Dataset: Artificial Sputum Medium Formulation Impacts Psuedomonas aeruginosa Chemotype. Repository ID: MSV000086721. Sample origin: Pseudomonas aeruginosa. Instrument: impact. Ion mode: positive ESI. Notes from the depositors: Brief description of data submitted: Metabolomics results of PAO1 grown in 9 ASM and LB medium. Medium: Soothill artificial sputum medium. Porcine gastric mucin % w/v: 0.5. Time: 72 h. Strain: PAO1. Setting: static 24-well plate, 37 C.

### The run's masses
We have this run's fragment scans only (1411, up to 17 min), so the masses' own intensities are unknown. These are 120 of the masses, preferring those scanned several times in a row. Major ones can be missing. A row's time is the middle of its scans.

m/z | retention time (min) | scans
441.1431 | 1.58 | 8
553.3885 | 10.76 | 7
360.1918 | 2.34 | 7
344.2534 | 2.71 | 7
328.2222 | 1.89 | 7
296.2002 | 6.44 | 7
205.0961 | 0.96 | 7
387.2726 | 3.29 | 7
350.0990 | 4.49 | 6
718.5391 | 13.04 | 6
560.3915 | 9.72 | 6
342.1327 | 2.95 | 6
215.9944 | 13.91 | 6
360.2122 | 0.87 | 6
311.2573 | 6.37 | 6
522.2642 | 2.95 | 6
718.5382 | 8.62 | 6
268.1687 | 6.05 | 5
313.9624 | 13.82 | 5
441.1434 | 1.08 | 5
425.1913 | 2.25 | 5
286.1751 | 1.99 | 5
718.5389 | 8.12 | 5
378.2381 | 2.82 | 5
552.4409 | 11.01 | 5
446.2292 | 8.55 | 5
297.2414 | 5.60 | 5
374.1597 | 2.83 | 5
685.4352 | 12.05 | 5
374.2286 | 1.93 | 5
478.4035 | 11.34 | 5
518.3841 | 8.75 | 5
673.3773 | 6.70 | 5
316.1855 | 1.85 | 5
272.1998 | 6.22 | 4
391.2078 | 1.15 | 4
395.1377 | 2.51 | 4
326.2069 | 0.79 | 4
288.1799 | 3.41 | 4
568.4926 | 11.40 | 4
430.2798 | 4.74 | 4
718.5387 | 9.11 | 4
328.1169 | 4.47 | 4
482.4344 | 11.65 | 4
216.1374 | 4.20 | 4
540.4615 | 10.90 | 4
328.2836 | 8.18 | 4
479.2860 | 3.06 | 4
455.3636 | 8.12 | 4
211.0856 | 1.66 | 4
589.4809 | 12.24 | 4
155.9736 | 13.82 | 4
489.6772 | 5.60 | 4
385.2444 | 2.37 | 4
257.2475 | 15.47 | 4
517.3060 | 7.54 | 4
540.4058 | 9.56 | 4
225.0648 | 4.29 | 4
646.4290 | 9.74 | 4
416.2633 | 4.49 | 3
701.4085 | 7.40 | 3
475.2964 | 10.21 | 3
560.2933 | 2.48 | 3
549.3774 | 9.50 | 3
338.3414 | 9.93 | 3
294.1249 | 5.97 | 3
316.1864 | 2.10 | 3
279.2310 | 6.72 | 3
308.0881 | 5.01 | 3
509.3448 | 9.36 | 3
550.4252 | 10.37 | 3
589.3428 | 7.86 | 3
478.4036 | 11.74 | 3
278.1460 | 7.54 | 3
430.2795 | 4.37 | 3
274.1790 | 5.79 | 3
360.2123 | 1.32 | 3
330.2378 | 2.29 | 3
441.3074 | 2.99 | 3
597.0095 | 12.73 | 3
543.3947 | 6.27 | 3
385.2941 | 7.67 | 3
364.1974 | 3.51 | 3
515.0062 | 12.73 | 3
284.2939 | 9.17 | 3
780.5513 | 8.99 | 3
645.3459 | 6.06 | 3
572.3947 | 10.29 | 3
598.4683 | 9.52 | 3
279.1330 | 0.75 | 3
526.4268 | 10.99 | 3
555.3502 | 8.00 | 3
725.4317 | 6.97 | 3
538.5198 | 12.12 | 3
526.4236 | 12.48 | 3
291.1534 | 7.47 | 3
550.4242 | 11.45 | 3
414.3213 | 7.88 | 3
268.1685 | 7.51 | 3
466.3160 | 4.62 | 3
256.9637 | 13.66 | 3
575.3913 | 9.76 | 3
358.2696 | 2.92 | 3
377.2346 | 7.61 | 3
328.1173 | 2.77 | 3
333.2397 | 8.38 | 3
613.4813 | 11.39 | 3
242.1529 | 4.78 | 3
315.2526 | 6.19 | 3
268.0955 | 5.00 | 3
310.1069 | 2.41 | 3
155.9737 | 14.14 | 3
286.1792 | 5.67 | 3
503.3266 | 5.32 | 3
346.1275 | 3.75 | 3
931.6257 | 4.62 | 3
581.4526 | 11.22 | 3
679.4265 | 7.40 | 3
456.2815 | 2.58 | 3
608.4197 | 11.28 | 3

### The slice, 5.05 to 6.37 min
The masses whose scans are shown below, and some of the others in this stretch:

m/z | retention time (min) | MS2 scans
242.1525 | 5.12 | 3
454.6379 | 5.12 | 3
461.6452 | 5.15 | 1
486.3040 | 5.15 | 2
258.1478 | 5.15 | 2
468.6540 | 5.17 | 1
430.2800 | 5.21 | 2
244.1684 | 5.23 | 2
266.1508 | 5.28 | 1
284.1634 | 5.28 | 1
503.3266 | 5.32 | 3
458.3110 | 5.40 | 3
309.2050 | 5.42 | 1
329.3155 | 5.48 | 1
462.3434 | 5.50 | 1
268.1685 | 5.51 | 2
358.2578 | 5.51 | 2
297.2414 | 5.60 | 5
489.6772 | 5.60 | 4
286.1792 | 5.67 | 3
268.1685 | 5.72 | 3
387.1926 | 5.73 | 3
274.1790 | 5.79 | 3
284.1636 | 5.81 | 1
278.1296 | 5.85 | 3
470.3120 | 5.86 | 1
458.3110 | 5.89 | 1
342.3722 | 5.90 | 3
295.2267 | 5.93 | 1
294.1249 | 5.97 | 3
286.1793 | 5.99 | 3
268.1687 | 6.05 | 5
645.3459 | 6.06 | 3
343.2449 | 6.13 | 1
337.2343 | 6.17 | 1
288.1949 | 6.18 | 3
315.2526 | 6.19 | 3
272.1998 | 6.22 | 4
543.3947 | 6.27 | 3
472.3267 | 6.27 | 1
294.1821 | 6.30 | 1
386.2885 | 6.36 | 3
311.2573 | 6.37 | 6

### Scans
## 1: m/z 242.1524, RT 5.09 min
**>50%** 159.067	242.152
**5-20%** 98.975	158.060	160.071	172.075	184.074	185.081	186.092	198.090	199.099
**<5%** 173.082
[M+H]+, C16H19NO, CCCCC=CCc1cc(=O)c2ccccc2[nH]1, 2-(hept-2-en-1-yl)quinolin-4(1H)-one [level 2]. Compound class: Organoheterocyclic compounds > Quinolines and derivatives.
Peak formulas, by exact mass:
  158.060 C10H8NO+ (piece *Cc1cc(=O)c2ccccc2[nH]1)
  159.067 C10H9NO+•
  172.075 C11H10NO+ (loss of C5H10)
  186.092 C12H12NO+ (piece *C=CCc1cc(=O)c2ccccc2[nH]1)
  198.090 C13H12NO+ (loss of C3H8)
  242.152 precursor

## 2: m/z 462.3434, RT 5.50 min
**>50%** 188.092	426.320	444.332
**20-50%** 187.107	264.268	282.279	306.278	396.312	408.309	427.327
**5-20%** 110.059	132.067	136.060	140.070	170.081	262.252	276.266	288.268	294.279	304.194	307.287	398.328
C24H48NO7+; most likely C24H47NO7 as [M+H]+. No structure assigned. Confidence 0.93.
Structure candidates for C24H47NO7 [M+H]+, most likely first:
  CCCCCCCCCCCCCC=CC(O)C(CO)NC(C=O)C(O)C(O)C(O)CO (in silico), p=7%
  CCCCCCCC(CCCCCC=CC(O)C(N)CO)C1OC(CO)C(O)C(O)C1O, p=5%
  CCCCCCCCCCCCCC=CC(O)(C(N)CO)C1OC(CO)C(O)C(O)C1O, p=4%
  something else, p=84%
Peak formulas, by exact mass:
  110.059 C6H8NO+
  136.060 C4H10NO4+
  140.070 C7H10NO2+
  170.081 C8H12NO3+
  188.092 C8H14NO4+
  264.268 C18H34N+
  282.279 C18H36NO+
  294.279 C19H36NO+
  396.312 C23H42NO4+
  408.309 C24H42NO4+ (loss of 3 H2O)
  426.320 C24H44NO5+ (loss of 2 H2O)
  444.332 C24H46NO6+ (loss of H2O)

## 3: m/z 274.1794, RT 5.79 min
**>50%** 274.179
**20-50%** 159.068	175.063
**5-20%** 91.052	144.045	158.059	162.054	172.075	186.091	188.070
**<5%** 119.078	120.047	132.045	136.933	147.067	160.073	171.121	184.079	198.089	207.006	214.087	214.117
C17H24NO2+; most likely C17H23NO2 as [M+H]+. No structure assigned. Confidence 0.95. Likely class: Quinolines and derivatives.
Structure candidates for C17H23NO2 [M+H]+, most likely first:
  2-n-octyl-4-hydroxyquinoline N-oxide, CCCCCCCCc1cc(O)c2ccccc2[n+]1[O-], p=48%
  2-heptyl-1-methoxy-4(1H)-quinolinone, CCCCCCCc1cc(=O)c2ccccc2n1OC, p=5%
  something else, p=47%
Peak formulas, by exact mass:
  158.059 C10H8NO+
  159.068 C10H9NO+•
  162.054 C9H8NO2+
  172.075 C11H10NO+
  175.063 C10H9NO2+•
  186.091 C12H12NO+ (loss of C5H12O)
  188.070 C11H10NO2+ (loss of C6H14)
  274.179 precursor

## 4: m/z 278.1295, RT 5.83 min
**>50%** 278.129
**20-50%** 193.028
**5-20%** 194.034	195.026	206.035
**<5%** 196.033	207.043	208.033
C16H21ClNO+; most likely C16H20ClNO as [M+H]+. No structure assigned. Confidence 1.00. Likely class: Quinolines and derivatives.
Peak formulas, by exact mass:
  193.028 C10H8ClNO+•
  206.035 C11H9ClNO+ (loss of C5H12)
  278.129 precursor

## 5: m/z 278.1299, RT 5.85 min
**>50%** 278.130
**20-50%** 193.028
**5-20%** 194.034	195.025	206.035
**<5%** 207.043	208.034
C16H21ClNO+; most likely C16H20ClNO as [M+H]+. No structure assigned. Confidence 1.00. Likely class: Quinolines and derivatives.
Peak formulas, by exact mass:
  193.028 C10H8ClNO+•
  206.035 C11H9ClNO+ (loss of C5H12)
  278.130 precursor

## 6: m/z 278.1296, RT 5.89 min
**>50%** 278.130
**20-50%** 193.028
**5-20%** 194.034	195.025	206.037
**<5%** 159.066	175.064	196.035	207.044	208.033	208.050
C16H21ClNO+; most likely C16H20ClNO as [M+H]+. No structure assigned. Confidence 0.98. Likely class: Quinolines and derivatives.
Peak formulas, by exact mass:
  193.028 C10H8ClNO+•
  206.037 C11H9ClNO+ (loss of C5H12)
  278.130 precursor

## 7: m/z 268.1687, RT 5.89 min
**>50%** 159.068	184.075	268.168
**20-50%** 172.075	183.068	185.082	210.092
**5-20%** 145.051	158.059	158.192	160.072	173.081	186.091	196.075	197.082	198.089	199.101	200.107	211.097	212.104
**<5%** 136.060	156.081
Formula C18H21NO ([M+H]+), rings plus double bonds: 9. No structure assigned.
Peak formulas, by exact mass:
  156.081 C11H10N+
  158.059 C10H8NO+
  159.068 C10H9NO+•
  172.075 C11H10NO+ (loss of C7H12)
  183.068 C12H9NO+•
  184.075 C12H10NO+ (loss of C6H12)
  185.082 C12H11NO+•
  186.091 C12H12NO+ (loss of C6H10)
  196.075 C13H10NO+ (loss of C5H12)
  197.082 C13H11NO+•
  198.089 C13H12NO+ (loss of C5H10)
  200.107 C13H14NO+ (loss of C5H8)
  210.092 C14H12NO+ (loss of C4H10)
  268.168 precursor

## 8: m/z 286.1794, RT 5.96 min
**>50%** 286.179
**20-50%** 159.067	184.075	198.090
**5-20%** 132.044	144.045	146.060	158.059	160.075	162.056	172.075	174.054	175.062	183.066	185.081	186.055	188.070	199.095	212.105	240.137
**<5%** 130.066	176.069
C18H23NO2, [M+H]+, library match (level 2). SMILES CCCCCC=CCc1c(C)c(O)c2ccccc2[n+]1[O-].
Peak formulas, by exact mass:
  132.044 C8H6NO+
  144.045 C9H6NO+
  146.060 C9H8NO+
  158.059 C10H8NO+
  159.067 C10H9NO+•
  160.075 C10H10NO+
  172.075 C11H10NO+
  174.054 C10H8NO2+ (piece *c1c(C)c(O)c2ccccc2[n+]1[O-])
  175.062 C10H9NO2+•
  176.069 C10H10NO2+ (piece *c1c(C)c(O)c2ccccc2[n+]1[O-])
  183.066 C12H9NO+•
  184.075 C12H10NO+
  186.055 C11H8NO2+
  188.070 C11H10NO2+ (piece *Cc1c(C)c(O)c2ccccc2[n+]1[O-])
  198.090 C13H12NO+ (loss of C5H12O)
  212.105 C14H14NO+ (loss of C4H10O)
  240.137 C16H18NO+ (loss of C2H6O)
  286.179 precursor

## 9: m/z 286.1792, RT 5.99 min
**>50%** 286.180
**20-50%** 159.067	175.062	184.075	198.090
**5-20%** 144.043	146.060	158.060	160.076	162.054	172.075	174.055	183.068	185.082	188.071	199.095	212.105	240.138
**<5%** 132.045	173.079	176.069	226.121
Level 2: C18H23NO2 | [M+H]+ | CCCCCC=CCc1c(C)c(O)c2ccccc2[n+]1[O-].
Peak formulas, by exact mass:
  132.045 C8H6NO+
  144.043 C9H6NO+
  146.060 C9H8NO+
  158.060 C10H8NO+
  159.067 C10H9NO+•
  160.076 C10H10NO+
  162.054 C9H8NO2+
  172.075 C11H10NO+
  174.055 C10H8NO2+ (piece *c1c(C)c(O)c2ccccc2[n+]1[O-])
  175.062 C10H9NO2+•
  176.069 C10H10NO2+ (piece *c1c(C)c(O)c2ccccc2[n+]1[O-])
  183.068 C12H9NO+•
  185.082 C12H11NO+•
  188.071 C11H10NO2+ (piece *Cc1c(C)c(O)c2ccccc2[n+]1[O-])
  198.090 C13H12NO+ (loss of C5H12O)
  212.105 C14H14NO+ (loss of C4H10O)
  226.121 C15H16NO+ (loss of C3H8O)
  240.138 C16H18NO+ (loss of C2H6O)
  286.180 precursor

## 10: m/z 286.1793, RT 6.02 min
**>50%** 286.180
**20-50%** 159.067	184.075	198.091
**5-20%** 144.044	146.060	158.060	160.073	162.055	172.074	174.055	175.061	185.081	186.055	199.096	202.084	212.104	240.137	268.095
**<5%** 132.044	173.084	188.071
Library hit: CCCCCC=CCc1c(C)c(O)c2ccccc2[n+]1[O-]; C18H23NO2; [M+H]+.
Peak formulas, by exact mass:
  132.044 C8H6NO+
  144.044 C9H6NO+
  146.060 C9H8NO+
  158.060 C10H8NO+
  159.067 C10H9NO+•
  162.055 C9H8NO2+
  172.074 C11H10NO+
  173.084 C11H11NO+•
  174.055 C10H8NO2+ (piece *c1c(C)c(O)c2ccccc2[n+]1[O-])
  175.061 C10H9NO2+•
  184.075 C12H10NO+
  186.055 C11H8NO2+
  188.071 C11H10NO2+ (piece *Cc1c(C)c(O)c2ccccc2[n+]1[O-])
  198.091 C13H12NO+ (loss of C5H12O)
  202.084 C12H12NO2+ (loss of C6H12)
  240.137 C16H18NO+ (loss of C2H6O)
  286.180 precursor

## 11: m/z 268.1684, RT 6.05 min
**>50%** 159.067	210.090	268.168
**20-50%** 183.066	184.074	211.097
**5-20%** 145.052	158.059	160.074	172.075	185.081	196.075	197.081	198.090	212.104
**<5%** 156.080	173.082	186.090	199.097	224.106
Comes out with scan 8, and the two masses fit one molecule, C18H23NO2, as [M+H]+ there and [M+H-H2O]+ here. So this ion is probably C18H22NO+.
Peak formulas, by exact mass:
  145.052 C9H7NO+•
  158.059 C10H8NO+
  159.067 C10H9NO+•
  160.074 C10H10NO+
  172.075 C11H10NO+ (loss of C7H12)
  183.066 C12H9NO+•
  186.090 C12H12NO+ (loss of C6H10)
  196.075 C13H10NO+ (loss of C5H12)
  197.081 C13H11NO+•
  198.090 C13H12NO+ (loss of C5H10)
  210.090 C14H12NO+ (loss of C4H10)
  211.097 C14H13NO+•
  224.106 C15H14NO+ (loss of C3H8)
  268.168 precursor

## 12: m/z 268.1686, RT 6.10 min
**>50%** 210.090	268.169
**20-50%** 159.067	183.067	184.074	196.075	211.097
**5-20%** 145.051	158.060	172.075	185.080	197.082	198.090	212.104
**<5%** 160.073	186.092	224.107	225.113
Elutes with scan 8, and together they fit one molecule, C18H23NO2, as [M+H]+ there and [M+H-H2O]+ here. The ion is then C18H22NO+.
Peak formulas, by exact mass:
  145.051 C9H7NO+•
  158.060 C10H8NO+
  159.067 C10H9NO+•
  172.075 C11H10NO+ (loss of C7H12)
  183.067 C12H9NO+•
  196.075 C13H10NO+ (loss of C5H12)
  197.082 C13H11NO+•
  198.090 C13H12NO+ (loss of C5H10)
  210.090 C14H12NO+ (loss of C4H10)
  211.097 C14H13NO+•
  224.107 C15H14NO+ (loss of C3H8)
  268.169 precursor

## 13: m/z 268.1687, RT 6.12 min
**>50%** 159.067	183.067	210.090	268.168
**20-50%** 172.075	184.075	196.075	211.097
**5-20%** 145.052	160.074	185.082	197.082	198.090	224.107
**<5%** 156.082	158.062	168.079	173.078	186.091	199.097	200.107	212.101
Appears at about the same time as scan 8, and together they fit one molecule, C18H23NO2, as [M+H]+ there and [M+H-H2O]+ here. That would make the ion C18H22NO+.
Structure candidates for C18H21NO [M+H]+, most likely first:
  CCCCCC=CC=Cc1cc(=O)c2ccccc2[nH]1 (in silico), p=11%
  CCCCC=C1CC1c1[nH]c2ccccc2c(=O)c1C, p=5%
  something else, p=84%
Peak formulas, by exact mass:
  145.052 C9H7NO+•
  159.067 C10H9NO+•
  160.074 C10H10NO+
  172.075 C11H10NO+ (loss of C7H12)
  183.067 C12H9NO+•
  186.091 C12H12NO+ (loss of C6H10)
  196.075 C13H10NO+ (loss of C5H12)
  197.082 C13H11NO+•
  198.090 C13H12NO+ (loss of C5H10)
  210.090 C14H12NO+ (loss of C4H10)
  211.097 C14H13NO+•
  224.107 C15H14NO+ (loss of C3H8)
  268.168 precursor

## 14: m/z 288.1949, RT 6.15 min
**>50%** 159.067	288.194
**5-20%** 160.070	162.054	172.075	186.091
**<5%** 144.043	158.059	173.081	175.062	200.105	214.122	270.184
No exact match. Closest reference: a known compound, CCCCCCCCCc1c(C)c(O)c2ccccc2[n+]1[O-] ([M+H]+ 302.2115), shifted by -14.0157 (-CH2). So [M+H]+ of C18H25NO2. Likely change: one CH2 fewer (demethylated form or lower homolog). The scaffold is a hypothesis.
Peak formulas, by exact mass:
  144.043 C9H6NO+
  158.059 C10H8NO+
  159.067 C10H9NO+•
  162.054 C9H8NO2+
  172.075 C11H10NO+
  186.091 C12H12NO+
  200.105 C13H14NO+ (loss of C5H12O)
  214.122 C14H16NO+ (loss of C4H10O)
  270.184 C18H24NO+ (loss of H2O)
  288.194 precursor

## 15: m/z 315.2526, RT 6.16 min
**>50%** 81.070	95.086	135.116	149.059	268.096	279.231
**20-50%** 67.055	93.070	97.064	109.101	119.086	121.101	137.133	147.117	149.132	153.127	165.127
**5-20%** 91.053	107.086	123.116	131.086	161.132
C18H35O4+; most likely C18H34O4 as [M+H]+. No structure assigned. Confidence 0.72.
Peak formulas, by exact mass:
  67.055 C5H7+
  81.070 C6H9+
  91.053 C7H7+
  93.070 C7H9+
  95.086 C7H11+
  97.064 C6H9O+
  107.086 C8H11+
  109.101 C8H13+
  119.086 C9H11+
  121.101 C9H13+
  123.116 C9H15+
  131.086 C10H11+
  135.116 C10H15+
  137.133 C10H17+
  147.117 C11H15+
  149.132 C11H17+
  153.127 C10H17O+
  161.132 C12H17+
  165.127 C11H17O+
  279.231 C18H31O2+ (loss of 2 H2O)

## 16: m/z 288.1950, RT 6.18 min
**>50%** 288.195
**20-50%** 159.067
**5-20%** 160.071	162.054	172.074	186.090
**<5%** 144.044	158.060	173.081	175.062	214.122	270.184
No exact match. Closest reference: a known compound, CCCCCCCCCc1c(C)c(O)c2ccccc2[n+]1[O-] ([M+H]+ 302.2115), shifted by -14.0157 (-CH2). That gives C18H25NO2 ([M+H]+). Probably one CH2 fewer (demethylated form or lower homolog); the site is not known. Treat the relationship as a lead only.
Peak formulas, by exact mass:
  144.044 C9H6NO+
  158.060 C10H8NO+
  159.067 C10H9NO+•
  162.054 C9H8NO2+
  172.074 C11H10NO+
  186.090 C12H12NO+
  214.122 C14H16NO+ (loss of C4H10O)
  270.184 C18H24NO+ (loss of H2O)
  288.195 precursor

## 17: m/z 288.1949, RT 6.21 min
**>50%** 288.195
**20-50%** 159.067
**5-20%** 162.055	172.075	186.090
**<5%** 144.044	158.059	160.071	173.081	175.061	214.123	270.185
Ion formula C18H26NO2+; adduct and structure open. Confidence 1.00. Likely class: Quinolines and derivatives.
Peak formulas, by exact mass:
  144.044 C9H6NO+
  158.059 C10H8NO+
  159.067 C10H9NO+•
  162.055 C9H8NO2+
  172.075 C11H10NO+
  186.090 C12H12NO+
  270.185 C18H24NO+ (loss of H2O)
  288.195 precursor

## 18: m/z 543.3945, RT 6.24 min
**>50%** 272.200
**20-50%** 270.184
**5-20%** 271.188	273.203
Best ion formula, uncertain: C36H51N2O2+. Confidence 0.82.
Peak formulas, by exact mass:
  270.184 C18H24NO+
  272.200 C18H26NO+

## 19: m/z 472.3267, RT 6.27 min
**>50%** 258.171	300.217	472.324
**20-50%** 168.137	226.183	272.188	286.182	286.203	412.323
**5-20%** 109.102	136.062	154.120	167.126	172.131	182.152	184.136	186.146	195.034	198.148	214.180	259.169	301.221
Formula: undetermined. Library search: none.

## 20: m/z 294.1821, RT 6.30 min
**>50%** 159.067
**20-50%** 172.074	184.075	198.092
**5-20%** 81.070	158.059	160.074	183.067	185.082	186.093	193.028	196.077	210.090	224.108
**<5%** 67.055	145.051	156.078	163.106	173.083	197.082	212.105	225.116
Fragments with one fitting formula: 81.070 C6H9+. Ranked ion formulas (unconfirmed): C20H24NO+, score 0.26. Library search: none.

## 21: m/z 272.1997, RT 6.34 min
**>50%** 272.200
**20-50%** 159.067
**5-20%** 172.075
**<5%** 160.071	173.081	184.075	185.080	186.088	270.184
Likely 2-Nonylquinolin-4(1h)-One, CCCCCCCCCc1cc(=O)c2ccccc2[nH]1 or a close isomer (C18H25NO, [M+H]+). Confidence 0.83. Likely class: Quinolines and derivatives.
Structure candidates for C18H25NO [M+H]+, most likely first:
  2-Nonylquinolin-4(1h)-One, CCCCCCCCCc1cc(=O)c2ccccc2[nH]1, p=33%
  3-methyl-2-octyl-1H-quinolin-4-one, CCCCCCCCc1[nH]c2ccccc2c(=O)c1C, p=4%
  something else, p=63%
Peak formulas, by exact mass:
  159.067 C10H9NO+•
  172.075 C11H10NO+
  272.200 precursor

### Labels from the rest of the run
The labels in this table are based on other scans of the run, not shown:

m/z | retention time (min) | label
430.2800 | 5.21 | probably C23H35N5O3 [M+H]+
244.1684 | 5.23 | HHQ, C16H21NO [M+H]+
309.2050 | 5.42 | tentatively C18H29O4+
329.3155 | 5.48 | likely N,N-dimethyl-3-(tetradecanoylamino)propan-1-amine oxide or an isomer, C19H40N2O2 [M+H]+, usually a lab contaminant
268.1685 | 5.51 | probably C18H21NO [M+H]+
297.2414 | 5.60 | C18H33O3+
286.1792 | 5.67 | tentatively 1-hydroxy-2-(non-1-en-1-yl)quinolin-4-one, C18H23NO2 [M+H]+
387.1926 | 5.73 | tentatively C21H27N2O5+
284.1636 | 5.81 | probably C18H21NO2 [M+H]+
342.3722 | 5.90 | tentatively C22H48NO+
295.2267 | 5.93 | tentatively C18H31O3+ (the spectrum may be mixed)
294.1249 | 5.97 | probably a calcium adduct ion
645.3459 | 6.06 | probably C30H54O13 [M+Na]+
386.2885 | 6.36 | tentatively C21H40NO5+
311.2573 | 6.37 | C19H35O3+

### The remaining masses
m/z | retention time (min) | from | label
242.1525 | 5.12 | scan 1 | putatively 2-(hept-2-en-1-yl)quinolin-4(1H)-one, C16H19NO [M+H]+
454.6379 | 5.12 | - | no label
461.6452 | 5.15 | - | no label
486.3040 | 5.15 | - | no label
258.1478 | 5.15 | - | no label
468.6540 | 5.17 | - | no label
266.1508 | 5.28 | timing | probably [M+Na]+ of the molecule that gives 244.1684 (HHQ)
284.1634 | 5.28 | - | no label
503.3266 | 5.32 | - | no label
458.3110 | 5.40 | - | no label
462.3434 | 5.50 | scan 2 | probably C24H47NO7 [M+H]+
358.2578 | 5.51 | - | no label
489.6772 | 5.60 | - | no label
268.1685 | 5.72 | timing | probably [M+H-H2O]+ of the molecule that gives 286.1792 (tentatively 1-hydroxy-2-(non-1-en-1-yl)quinolin-4-one)
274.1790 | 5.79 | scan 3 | probably C17H23NO2 [M+H]+
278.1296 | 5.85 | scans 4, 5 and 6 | probably C16H20ClNO [M+H]+
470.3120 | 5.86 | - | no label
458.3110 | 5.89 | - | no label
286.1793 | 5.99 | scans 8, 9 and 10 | putatively CCCCCC=CCc1c(C)c(O)c2ccccc2[n+]1[O-], C18H23NO2 [M+H]+
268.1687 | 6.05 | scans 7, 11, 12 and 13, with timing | probably [M+H-H2O]+ of the molecule that gives 286.1793 (putatively CCCCCC=CCc1c(C)c(O)c2ccccc2[n+]1[O-])
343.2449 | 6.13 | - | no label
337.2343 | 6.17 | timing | probably [M+Na]+ of the molecule that gives 315.2526 (C18H34O4)
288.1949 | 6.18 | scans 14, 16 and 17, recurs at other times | probably C18H25NO2 [M+H]+ (perhaps background, or a peak's tail)
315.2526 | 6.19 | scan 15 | probably C18H34O4 [M+H]+
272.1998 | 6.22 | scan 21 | likely 2-Nonylquinolin-4(1h)-One or an isomer, C18H25NO [M+H]+
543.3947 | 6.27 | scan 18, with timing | probably [2M+H]+ of the molecule that gives 272.1998 (likely 2-Nonylquinolin-4(1h)-One or an isomer)
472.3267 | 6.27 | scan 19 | no label
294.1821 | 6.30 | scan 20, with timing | probably [M+Na]+ of the molecule that gives 272.1998 (likely 2-Nonylquinolin-4(1h)-One or an isomer)

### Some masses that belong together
- At 5.23 min, 2 masses probably come from one molecule, HHQ (C16H21NO): 244.1684 [M+H]+ and 266.1508 [M+Na]+.
- At 5.67 min, 2 masses probably come from one molecule, tentatively 1-hydroxy-2-(non-1-en-1-yl)quinolin-4-one (C18H23NO2): 286.1792 [M+H]+ and 268.1685 [M+H-H2O]+.
- At 5.99 min, 2 masses probably come from one molecule, putatively CCCCCC=CCc1c(C)c(O)c2ccccc2[n+]1[O-] (C18H23NO2): 286.1793 [M+H]+ and 268.1687 [M+H-H2O]+.
- At 6.19 min, 2 masses probably come from one molecule, C18H34O4: 315.2526 [M+H]+ and 337.2343 [M+Na]+.
- At 6.22 min, 3 masses probably come from one molecule, likely 2-Nonylquinolin-4(1h)-One or an isomer (C18H25NO): 272.1998 [M+H]+, 294.1821 [M+Na]+ and 543.3947 [2M+H]+.